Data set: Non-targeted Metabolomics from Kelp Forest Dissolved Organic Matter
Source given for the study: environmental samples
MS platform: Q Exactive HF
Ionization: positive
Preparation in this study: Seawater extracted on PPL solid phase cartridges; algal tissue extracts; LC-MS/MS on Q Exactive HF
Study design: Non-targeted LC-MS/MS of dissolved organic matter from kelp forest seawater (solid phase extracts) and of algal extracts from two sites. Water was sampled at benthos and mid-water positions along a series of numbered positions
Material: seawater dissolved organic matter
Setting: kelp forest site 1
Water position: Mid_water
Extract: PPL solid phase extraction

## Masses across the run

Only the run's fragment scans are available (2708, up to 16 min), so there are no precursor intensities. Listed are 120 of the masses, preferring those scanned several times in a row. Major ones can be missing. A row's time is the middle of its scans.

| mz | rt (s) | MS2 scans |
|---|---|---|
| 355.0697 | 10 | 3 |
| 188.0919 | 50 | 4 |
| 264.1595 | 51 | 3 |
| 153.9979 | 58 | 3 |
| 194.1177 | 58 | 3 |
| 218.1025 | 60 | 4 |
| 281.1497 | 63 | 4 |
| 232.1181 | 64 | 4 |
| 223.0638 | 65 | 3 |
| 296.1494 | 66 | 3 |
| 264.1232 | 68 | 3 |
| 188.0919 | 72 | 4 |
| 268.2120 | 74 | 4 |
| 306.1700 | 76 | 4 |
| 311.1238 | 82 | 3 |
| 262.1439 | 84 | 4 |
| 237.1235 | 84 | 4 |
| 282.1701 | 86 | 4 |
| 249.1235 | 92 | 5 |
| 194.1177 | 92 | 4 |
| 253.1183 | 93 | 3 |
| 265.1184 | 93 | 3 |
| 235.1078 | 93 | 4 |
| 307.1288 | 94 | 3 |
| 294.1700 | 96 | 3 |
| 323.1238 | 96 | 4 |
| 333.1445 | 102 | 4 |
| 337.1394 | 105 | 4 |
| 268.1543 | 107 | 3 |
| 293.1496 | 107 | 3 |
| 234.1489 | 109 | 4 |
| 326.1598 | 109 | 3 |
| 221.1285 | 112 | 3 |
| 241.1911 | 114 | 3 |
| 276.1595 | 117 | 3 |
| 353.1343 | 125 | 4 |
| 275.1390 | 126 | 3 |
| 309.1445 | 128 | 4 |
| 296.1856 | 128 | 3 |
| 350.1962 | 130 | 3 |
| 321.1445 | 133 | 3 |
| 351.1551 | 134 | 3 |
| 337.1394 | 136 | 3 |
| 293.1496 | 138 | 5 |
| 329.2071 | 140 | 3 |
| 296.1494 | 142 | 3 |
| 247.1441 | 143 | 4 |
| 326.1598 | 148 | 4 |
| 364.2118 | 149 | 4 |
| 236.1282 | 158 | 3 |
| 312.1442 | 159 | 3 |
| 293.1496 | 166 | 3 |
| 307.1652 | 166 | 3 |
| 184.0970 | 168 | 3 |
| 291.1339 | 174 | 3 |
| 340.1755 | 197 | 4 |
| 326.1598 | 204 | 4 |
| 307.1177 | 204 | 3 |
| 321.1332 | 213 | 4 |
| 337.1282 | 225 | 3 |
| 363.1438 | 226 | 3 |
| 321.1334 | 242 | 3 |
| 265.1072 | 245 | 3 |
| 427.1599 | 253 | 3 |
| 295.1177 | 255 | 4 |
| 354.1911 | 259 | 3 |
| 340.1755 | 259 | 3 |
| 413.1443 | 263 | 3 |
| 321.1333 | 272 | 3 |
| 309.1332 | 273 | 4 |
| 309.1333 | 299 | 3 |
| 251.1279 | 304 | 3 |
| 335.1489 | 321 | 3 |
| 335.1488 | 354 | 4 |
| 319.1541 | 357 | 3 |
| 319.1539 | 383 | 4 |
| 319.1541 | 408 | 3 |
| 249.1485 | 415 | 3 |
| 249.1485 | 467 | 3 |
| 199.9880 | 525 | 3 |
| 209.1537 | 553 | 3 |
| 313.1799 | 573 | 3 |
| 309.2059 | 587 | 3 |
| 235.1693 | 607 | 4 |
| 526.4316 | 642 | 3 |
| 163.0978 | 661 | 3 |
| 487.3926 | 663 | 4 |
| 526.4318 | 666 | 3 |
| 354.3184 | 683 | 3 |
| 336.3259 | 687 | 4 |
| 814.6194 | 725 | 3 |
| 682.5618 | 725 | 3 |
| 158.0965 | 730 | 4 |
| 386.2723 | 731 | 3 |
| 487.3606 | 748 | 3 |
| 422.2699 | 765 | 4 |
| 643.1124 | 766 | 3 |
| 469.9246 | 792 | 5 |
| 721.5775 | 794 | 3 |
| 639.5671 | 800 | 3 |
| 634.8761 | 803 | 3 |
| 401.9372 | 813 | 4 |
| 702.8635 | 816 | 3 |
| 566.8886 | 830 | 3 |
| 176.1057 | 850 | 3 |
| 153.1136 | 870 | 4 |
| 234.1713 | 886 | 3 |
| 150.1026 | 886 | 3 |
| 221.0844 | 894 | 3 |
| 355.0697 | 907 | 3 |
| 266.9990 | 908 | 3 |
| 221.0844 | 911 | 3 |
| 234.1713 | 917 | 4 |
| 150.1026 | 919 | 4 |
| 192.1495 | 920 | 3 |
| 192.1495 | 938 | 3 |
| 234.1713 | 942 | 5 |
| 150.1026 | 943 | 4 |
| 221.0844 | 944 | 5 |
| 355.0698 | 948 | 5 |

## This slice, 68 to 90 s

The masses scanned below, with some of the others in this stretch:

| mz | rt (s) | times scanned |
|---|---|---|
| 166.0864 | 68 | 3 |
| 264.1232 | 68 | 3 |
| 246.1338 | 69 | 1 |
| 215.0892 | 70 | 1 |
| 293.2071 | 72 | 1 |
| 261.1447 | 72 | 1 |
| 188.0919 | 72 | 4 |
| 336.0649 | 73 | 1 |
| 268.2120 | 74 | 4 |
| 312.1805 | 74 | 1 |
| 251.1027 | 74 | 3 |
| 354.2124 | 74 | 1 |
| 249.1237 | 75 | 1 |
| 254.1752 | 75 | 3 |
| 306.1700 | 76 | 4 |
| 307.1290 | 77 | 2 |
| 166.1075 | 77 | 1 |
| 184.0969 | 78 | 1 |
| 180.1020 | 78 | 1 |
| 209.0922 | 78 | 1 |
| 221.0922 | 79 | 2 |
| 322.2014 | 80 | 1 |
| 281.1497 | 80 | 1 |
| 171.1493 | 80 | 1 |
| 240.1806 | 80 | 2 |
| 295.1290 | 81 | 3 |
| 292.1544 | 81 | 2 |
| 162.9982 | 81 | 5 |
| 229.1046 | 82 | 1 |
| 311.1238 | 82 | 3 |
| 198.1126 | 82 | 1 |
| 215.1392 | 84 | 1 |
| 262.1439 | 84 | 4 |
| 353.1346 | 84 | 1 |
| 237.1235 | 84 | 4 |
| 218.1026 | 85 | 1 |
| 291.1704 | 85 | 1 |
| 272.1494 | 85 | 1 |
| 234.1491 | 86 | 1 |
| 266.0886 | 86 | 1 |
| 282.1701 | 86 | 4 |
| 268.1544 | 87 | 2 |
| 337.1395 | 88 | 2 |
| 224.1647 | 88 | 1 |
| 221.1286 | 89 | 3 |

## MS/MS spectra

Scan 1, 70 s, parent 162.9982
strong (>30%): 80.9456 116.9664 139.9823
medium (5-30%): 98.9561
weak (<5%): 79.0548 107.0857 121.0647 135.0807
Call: Likely inorganic or metal-containing ion. Estimated probability 0.80.

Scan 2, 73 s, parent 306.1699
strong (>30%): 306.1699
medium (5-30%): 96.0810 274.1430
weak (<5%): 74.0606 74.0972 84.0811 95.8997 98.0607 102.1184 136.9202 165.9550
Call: C17H24NO4+; most likely C17H23NO4 as [M+H]+. No structure assigned. Estimated probability 0.74.
Assigned peaks:
- 306.1699: precursor
- 98.0607: C5H8NO+
- 96.0810: C6H10N+
- 84.0811: C5H10N+
- 74.0972: C4H12N+
- 74.0606: C3H8NO+

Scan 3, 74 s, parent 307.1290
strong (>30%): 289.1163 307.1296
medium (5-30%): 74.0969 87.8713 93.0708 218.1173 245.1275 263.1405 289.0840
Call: Best ion formula, uncertain: C15H19N2O5+. This scan alone may not settle the call.

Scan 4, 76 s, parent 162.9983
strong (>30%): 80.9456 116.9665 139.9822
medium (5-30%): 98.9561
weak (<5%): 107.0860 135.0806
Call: Likely inorganic or metal-containing ion. Estimated probability 0.80.

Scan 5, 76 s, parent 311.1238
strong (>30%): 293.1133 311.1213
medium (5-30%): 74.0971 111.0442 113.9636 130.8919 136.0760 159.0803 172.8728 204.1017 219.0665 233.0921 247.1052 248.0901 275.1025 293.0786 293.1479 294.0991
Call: Best ion formula, uncertain: C14H19N2O6+. Estimated probability 0.78.
Assigned peaks:
- 311.1213: precursor
- 293.1133: C14H17N2O5+ (loss of H2O)
- 275.1025: C14H15N2O4+ (loss of 2 H2O)
- 233.0921: C12H13N2O3+ (loss of C2H6O3)
- 219.0665: C12H11O4+ (loss of C2H8N2O2)
- 204.1017: C12H14NO2+
- 159.0803: C11H11O+
- 136.0760: C8H10NO+
- 111.0442: C6H7O2+
- 74.0971: C4H12N+
Structure candidates for C14H18N2O6 [M+H]+, most likely first:
- tyrosylglutamic acid, NC(Cc1ccc(O)cc1)C(=O)NC(CCC(=O)O)C(=O)O: 0.11
- something else: 0.89

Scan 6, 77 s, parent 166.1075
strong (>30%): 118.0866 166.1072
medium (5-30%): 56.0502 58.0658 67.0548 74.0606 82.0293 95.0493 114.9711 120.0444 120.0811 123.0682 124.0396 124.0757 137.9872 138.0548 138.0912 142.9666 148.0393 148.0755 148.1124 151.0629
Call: C6H16NO4+; most likely C6H15NO4 as [M+H]+. No structure assigned. Estimated probability 0.80.
Assigned peaks:
- 166.1072: precursor
- 118.0866: C5H12NO2+ (loss of CH4O2)
- 95.0493: C6H7O+
- 82.0293: C4H4NO+
- 74.0606: C3H8NO+ (loss of C3H8O3)
- 67.0548: C5H7+
- 58.0658: C3H8N+
- 56.0502: C3H6N+
Structure candidates for C6H15NO4 [M+H]+, most likely first:
- 2-hydroxy-N,N-bis(2-hydroxyethyl)ethanamine oxide, [O-][N+](CCO)(CCO)CCO: 0.42
- something else: 0.58

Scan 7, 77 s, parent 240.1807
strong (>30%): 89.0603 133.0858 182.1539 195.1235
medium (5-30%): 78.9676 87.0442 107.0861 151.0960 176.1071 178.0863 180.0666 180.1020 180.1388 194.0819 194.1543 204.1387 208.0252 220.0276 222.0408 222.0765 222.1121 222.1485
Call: Composition C10H26NO5+; not identified further. This scan alone may not settle the call.

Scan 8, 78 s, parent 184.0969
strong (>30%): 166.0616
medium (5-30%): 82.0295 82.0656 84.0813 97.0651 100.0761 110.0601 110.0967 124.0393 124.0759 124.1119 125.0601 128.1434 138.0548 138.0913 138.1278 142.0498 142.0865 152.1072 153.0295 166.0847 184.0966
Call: Composition C9H14NO3+; not identified further.

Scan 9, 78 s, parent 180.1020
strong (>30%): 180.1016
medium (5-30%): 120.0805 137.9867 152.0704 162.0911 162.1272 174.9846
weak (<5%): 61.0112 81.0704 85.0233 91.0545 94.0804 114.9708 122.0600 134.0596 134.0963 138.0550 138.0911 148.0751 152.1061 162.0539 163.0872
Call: Composition C10H14NO2+; not identified further. Estimated probability 0.96.
Assigned peaks:
- 180.1016: precursor
- 162.0911: C10H12NO+ (loss of H2O)
- 152.0704: C8H10NO2+ (loss of C2H4)
- 148.0751: C9H10NO+ (loss of CH4O)
- 138.0911: C8H12NO+ (loss of C2H2O)
- 138.0550: C7H8NO2+ (loss of C3H6)
- 134.0963: C9H12N+ (loss of CH2O2)
- 134.0596: C8H8NO+ (loss of C2H6O)
- 122.0600: C7H8NO+ (loss of C3H6O)
- 120.0805: C8H10N+ (loss of C2H4O2)
- 91.0545: C7H7+ (loss of C3H7NO2)
- 81.0704: C6H9+ (loss of C4H5NO2)

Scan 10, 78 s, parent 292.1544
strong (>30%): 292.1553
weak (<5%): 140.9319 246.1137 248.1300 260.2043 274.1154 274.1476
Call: Best ion formula, uncertain: C16H22NO4+.

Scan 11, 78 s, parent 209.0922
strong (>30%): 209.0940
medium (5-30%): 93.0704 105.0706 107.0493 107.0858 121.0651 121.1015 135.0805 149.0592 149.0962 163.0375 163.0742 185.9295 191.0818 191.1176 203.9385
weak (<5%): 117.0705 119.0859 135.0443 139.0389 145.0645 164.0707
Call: [M+H]+ of C10H12N2O3; best candidate, uncertain: Allobarbital, C=CCC1(CC=C)C(=O)NC(=O)NC1=O. Estimated probability 0.57. Class: Diazines.
Assigned peaks:
- 209.0940: precursor
- 191.0818: C10H11N2O2+ (loss of H2O)
- 164.0707: C9H10NO2+ (loss of CH3NO)
- 149.0592: C9H9O2+ (loss of CH4N2O)
- 139.0389: C7H7O3+ (loss of C3H6N2)
- 135.0805: C9H11O+ (loss of CH2N2O2)
- 135.0443: C8H7O2+ (loss of C2H6N2O)
- 121.1015: C9H13+ (loss of CN2O3)
- 121.0651: C8H9O+ (loss of C2H4N2O2)
- 119.0859: C9H11+ (loss of CH2N2O3)
- 117.0705: C9H9+ (loss of CH4N2O3)
- 107.0858: C8H11+
- 107.0493: C7H7O+
- 105.0706: C8H9+
- 93.0704: C7H9+
Structure candidates for C10H12N2O3 [M+H]+, most likely first:
- Allobarbital, C=CCC1(CC=C)C(=O)NC(=O)NC1=O: 0.57
- something else: 0.43

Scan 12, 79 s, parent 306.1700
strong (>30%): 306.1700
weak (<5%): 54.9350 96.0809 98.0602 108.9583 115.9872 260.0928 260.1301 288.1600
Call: Best ion formula, uncertain: C17H24NO4+.

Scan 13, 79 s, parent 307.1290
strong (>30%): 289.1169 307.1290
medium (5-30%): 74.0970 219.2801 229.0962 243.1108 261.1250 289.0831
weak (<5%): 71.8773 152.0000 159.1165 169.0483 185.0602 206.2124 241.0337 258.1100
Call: Best ion formula, uncertain: C15H19N2O5+. This scan alone may not settle the call.

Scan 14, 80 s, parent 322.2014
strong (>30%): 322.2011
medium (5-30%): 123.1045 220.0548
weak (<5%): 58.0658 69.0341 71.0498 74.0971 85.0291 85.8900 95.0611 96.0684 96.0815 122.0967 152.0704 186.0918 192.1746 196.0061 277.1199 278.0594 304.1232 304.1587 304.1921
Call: Best ion formula, uncertain: C18H28NO4+. Estimated probability 0.77.
Assigned peaks:
- 322.2011: precursor
- 304.1921: C18H26NO3+ (loss of H2O)
- 192.1746: C13H22N+
- 152.0704: C8H10NO2+
- 122.0967: C8H12N+
- 96.0815: C6H10N+
- 85.0291: C4H5O2+
- 74.0971: C4H12N+
- 71.0498: C4H7O+
- 69.0341: C4H5O+
- 58.0658: C3H8N+

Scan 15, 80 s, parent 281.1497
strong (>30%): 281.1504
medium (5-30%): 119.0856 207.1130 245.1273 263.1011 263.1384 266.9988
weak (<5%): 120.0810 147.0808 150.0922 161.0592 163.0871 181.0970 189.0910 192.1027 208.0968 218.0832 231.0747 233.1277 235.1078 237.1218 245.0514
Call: Composition C14H21N2O4+; not identified further. This scan alone may not settle the call.

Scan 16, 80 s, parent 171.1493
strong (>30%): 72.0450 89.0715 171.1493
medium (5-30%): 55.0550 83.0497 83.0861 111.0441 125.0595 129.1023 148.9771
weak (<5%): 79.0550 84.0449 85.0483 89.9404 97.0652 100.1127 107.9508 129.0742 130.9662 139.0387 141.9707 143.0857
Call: C9H19N2O+; most likely C9H18N2O as [M+H]+. No structure assigned. Estimated probability 0.87.
Assigned peaks:
- 171.1493: precursor
- 129.1023: C6H13N2O+ (loss of C3H6)
- 97.0652: C6H9O+ (loss of C3H10N2)
- 89.0715: C3H9N2O+ (loss of C6H10)
- 83.0861: C6H11+ (loss of C3H8N2O)
- 83.0497: C5H7O+ (loss of C4H12N2)
- 72.0450: C3H6NO+ (loss of C6H13N)
- 55.0550: C4H7+
Structure candidates for C9H18N2O [M+H]+, most likely first:
- 3-Cyclohexyl-1,1-dimethylurea, CN(C)C(=O)NC1CCCCC1: 0.13
- something else: 0.87

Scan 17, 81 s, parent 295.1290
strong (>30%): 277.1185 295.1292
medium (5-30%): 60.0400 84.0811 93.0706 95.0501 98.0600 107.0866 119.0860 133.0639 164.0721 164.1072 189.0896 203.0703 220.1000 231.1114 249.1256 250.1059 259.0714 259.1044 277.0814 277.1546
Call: C14H19N2O5+; most likely C14H18N2O5 as [M+H]+. No structure assigned. Estimated probability 0.80.
Assigned peaks:
- 295.1292: precursor
- 277.1185: C14H17N2O4+ (loss of H2O)
- 203.0703: C12H11O3+ (loss of C2H8N2O2)
- 164.1072: C10H14NO+
- 119.0860: C9H11+
- 107.0866: C8H11+
- 98.0600: C5H8NO+
- 95.0501: C6H7O+
- 93.0706: C7H9+
- 84.0811: C5H10N+

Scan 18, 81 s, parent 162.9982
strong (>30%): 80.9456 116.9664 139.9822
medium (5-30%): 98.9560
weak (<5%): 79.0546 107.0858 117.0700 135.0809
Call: Likely inorganic or metal-containing ion. Estimated probability 0.80.

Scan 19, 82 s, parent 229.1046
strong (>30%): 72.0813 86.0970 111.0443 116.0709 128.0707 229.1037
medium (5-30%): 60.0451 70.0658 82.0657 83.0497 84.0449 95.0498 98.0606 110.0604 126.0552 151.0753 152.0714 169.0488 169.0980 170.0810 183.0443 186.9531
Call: Small ions: 169.0980 C8H13N2O2+, 152.0714 C8H10NO2+, 110.0604 C6H8NO+, 98.0606 C5H8NO+, 86.0970 C5H12N+, 84.0449 C4H6NO+, 82.0657 C5H8N+, 72.0813 C4H10N+. Ranked ion formulas (unconfirmed): C7H13N6O3+, score 0.10.

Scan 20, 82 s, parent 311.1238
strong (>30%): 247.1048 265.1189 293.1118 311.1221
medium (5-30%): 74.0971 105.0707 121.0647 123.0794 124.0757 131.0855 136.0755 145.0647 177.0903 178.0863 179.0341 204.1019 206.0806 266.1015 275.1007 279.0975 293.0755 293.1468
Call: Best ion formula, uncertain: C14H19N2O6+. Estimated probability 0.83.
Assigned peaks:
- 311.1221: precursor
- 279.0975: C13H15N2O5+ (loss of CH4O)
- 265.1189: C13H17N2O4+ (loss of CH2O2)
- 206.0806: C11H12NO3+
- 204.1019: C12H14NO2+
- 179.0341: C9H7O4+
- 178.0863: C10H12NO2+
- 145.0647: C10H9O+
- 136.0755: C8H10NO+
- 131.0855: C10H11+
- 124.0757: C7H10NO+
- 121.0647: C8H9O+
- 105.0707: C8H9+
- 74.0971: C4H12N+

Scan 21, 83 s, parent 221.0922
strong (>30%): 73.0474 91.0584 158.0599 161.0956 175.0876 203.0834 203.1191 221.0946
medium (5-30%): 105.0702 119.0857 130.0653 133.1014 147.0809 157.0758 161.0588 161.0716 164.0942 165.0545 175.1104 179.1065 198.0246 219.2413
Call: [M+H]+ of C11H12N2O3; best candidate, uncertain: Oxindolylalanine, NC(CC1C(=O)Nc2ccccc21)C(=O)O. This scan alone may not settle the call. Estimated probability 0.59.
Assigned peaks:
- 221.0946: precursor
- 175.0876: C10H11N2O+ (loss of CH2O2)
- 165.0545: C9H9O3+ (loss of C2H4N2)
- 164.0942: C9H12N2O+•
- 161.0716: C9H9N2O+ (loss of C2H4O2)
- 158.0599: C10H8NO+ (loss of CH5NO2)
- 157.0758: C10H9N2+ (loss of CH2O2 + H2O)
- 147.0809: C10H11O+ (loss of CH2N2O2)
- 133.1014: C10H13+ (loss of CN2O3)
- 130.0653: C9H8N+ (loss of C2H5NO3)
- 119.0857: C9H11+
- 105.0702: C8H9+
Structure candidates for C11H12N2O3 [M+H]+, most likely first:
- Oxindolylalanine, NC(CC1C(=O)Nc2ccccc21)C(=O)O: 0.59
- O=C(O)C1CC2c3ccccc3NOC2N1: 0.04
- 2-(3-amino-2-oxo-3,4-dihydro-1H-quinolin-4-yl)acetic acid, NC1C(=O)Nc2ccccc2C1CC(=O)O: 0.03
- O=C(O)C1CC2(O)c3ccccc3NC2N1: 0.03
- something else: 0.31

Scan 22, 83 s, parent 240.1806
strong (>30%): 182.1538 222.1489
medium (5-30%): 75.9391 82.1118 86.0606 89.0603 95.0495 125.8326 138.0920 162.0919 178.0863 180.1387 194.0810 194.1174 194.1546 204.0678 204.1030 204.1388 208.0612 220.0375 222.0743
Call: Composition C10H26NO5+; not identified further. This scan alone may not settle the call.

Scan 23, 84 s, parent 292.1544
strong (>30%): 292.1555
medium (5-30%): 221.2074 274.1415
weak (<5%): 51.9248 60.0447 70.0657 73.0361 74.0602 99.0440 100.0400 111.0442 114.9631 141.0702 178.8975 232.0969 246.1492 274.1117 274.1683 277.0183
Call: Best ion formula, uncertain: C16H22NO4+.

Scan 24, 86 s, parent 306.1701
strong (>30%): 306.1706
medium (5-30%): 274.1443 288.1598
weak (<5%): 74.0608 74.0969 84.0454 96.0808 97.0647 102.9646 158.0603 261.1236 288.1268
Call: [M+H]+ of C17H23NO4; best candidate, uncertain: Anisodamine, CN1C2CC(OC(=O)C(CO)c3ccccc3)CC1C(O)C2. Estimated probability 0.66.
Assigned peaks:
- 306.1706: precursor
- 288.1598: C17H22NO3+ (loss of H2O)
- 274.1443: C16H20NO3+ (loss of CH4O)
- 158.0603: C10H8NO+
- 97.0647: C6H9O+
- 96.0808: C6H10N+
- 84.0454: C4H6NO+
- 74.0969: C4H12N+
- 74.0608: C3H8NO+
Structure candidates for C17H23NO4 [M+H]+, most likely first:
- Anisodamine, CN1C2CC(OC(=O)C(CO)c3ccccc3)CC1C(O)C2: 0.66
- something else: 0.34

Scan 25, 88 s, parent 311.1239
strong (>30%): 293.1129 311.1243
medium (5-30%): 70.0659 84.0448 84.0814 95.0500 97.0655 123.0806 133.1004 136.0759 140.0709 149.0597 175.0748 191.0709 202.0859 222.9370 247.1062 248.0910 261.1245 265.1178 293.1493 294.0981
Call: C14H19N2O6+; most likely C14H18N2O6 as [M+H]+. No structure assigned. Estimated probability 0.83.
Assigned peaks:
- 311.1243: precursor
- 294.0981: C14H16NO6+ (loss of NH3)
- 293.1129: C14H17N2O5+ (loss of H2O)
- 202.0859: C12H12NO2+
- 191.0709: C11H11O3+
- 175.0748: C11H11O2+
- 149.0597: C9H9O2+
- 140.0709: C7H10NO2+
- 136.0759: C8H10NO+
- 123.0806: C8H11O+
- 97.0655: C6H9O+
- 95.0500: C6H7O+
- 84.0814: C5H10N+
- 84.0448: C4H6NO+
- 70.0659: C4H8N+
Structure candidates for C14H18N2O6 [M+H]+, most likely first:
- NC(=O)CCC(NC(Cc1ccc(O)cc1)C(=O)O)C(=O)O: 0.32
- Glutamyltyrosine, NC(CCC(=O)NC(Cc1ccc(O)cc1)C(=O)O)C(=O)O: 0.15
- O=C(O)CCCCN=CC=C1C=C(C(=O)O)NC(C(=O)O)C1: 0.06
- something else: 0.47

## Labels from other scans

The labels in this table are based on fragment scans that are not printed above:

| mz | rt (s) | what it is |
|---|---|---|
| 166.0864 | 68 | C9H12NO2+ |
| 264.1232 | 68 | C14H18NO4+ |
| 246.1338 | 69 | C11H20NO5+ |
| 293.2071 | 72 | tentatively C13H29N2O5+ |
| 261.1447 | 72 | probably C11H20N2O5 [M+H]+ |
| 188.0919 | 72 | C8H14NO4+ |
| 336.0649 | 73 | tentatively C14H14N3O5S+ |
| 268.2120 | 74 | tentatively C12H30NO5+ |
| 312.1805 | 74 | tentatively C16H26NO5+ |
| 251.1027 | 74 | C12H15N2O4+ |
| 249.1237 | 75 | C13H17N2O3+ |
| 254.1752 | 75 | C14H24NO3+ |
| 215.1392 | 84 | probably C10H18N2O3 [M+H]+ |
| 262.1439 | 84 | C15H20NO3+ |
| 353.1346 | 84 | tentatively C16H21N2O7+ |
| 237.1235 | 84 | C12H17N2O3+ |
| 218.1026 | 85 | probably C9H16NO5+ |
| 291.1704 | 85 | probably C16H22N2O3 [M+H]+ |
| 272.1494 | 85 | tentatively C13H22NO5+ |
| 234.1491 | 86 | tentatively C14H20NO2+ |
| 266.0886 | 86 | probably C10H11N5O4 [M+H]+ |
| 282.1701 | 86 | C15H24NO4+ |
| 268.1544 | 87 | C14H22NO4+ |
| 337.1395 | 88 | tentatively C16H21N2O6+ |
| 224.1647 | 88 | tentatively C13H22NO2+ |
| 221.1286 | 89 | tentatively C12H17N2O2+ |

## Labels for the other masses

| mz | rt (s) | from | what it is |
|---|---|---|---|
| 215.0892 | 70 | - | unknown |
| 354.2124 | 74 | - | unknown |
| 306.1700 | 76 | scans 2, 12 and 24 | tentatively Anisodamine, C17H23NO4 [M+H]+ |
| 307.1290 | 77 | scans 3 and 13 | tentatively C15H19N2O5+ |
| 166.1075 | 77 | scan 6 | probably C6H15NO4 [M+H]+ |
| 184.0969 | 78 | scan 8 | probably C9H14NO3+ |
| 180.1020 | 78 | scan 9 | C10H14NO2+ |
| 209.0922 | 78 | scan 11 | tentatively Allobarbital, C10H12N2O3 [M+H]+ |
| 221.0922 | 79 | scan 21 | tentatively Oxindolylalanine, C11H12N2O3 [M+H]+ |
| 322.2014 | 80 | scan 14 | tentatively C18H28NO4+ |
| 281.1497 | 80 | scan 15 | probably C14H21N2O4+ |
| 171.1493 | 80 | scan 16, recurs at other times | probably C9H18N2O [M+H]+ (perhaps background, or a peak's tail) |
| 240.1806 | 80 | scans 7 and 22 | probably C10H26NO5+, in a PEG-type series, so probably a contaminant |
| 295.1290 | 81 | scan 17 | probably C14H18N2O5 [M+H]+ |
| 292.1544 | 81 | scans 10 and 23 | tentatively C16H22NO4+ |
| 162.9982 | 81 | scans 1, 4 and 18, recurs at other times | probably an inorganic or metal-containing ion (perhaps background, or a peak's tail) |
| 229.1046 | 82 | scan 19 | unknown |
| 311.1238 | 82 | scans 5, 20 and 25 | probably C14H18N2O6 [M+H]+ |
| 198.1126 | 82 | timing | probably [M+H-NH3]+ of the molecule that gives 215.1392 (C10H18N2O3) |

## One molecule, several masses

- At 84 s, 2 masses probably come from one molecule, C10H18N2O3: 215.1392 [M+H]+ and 198.1126 [M+H-NH3]+.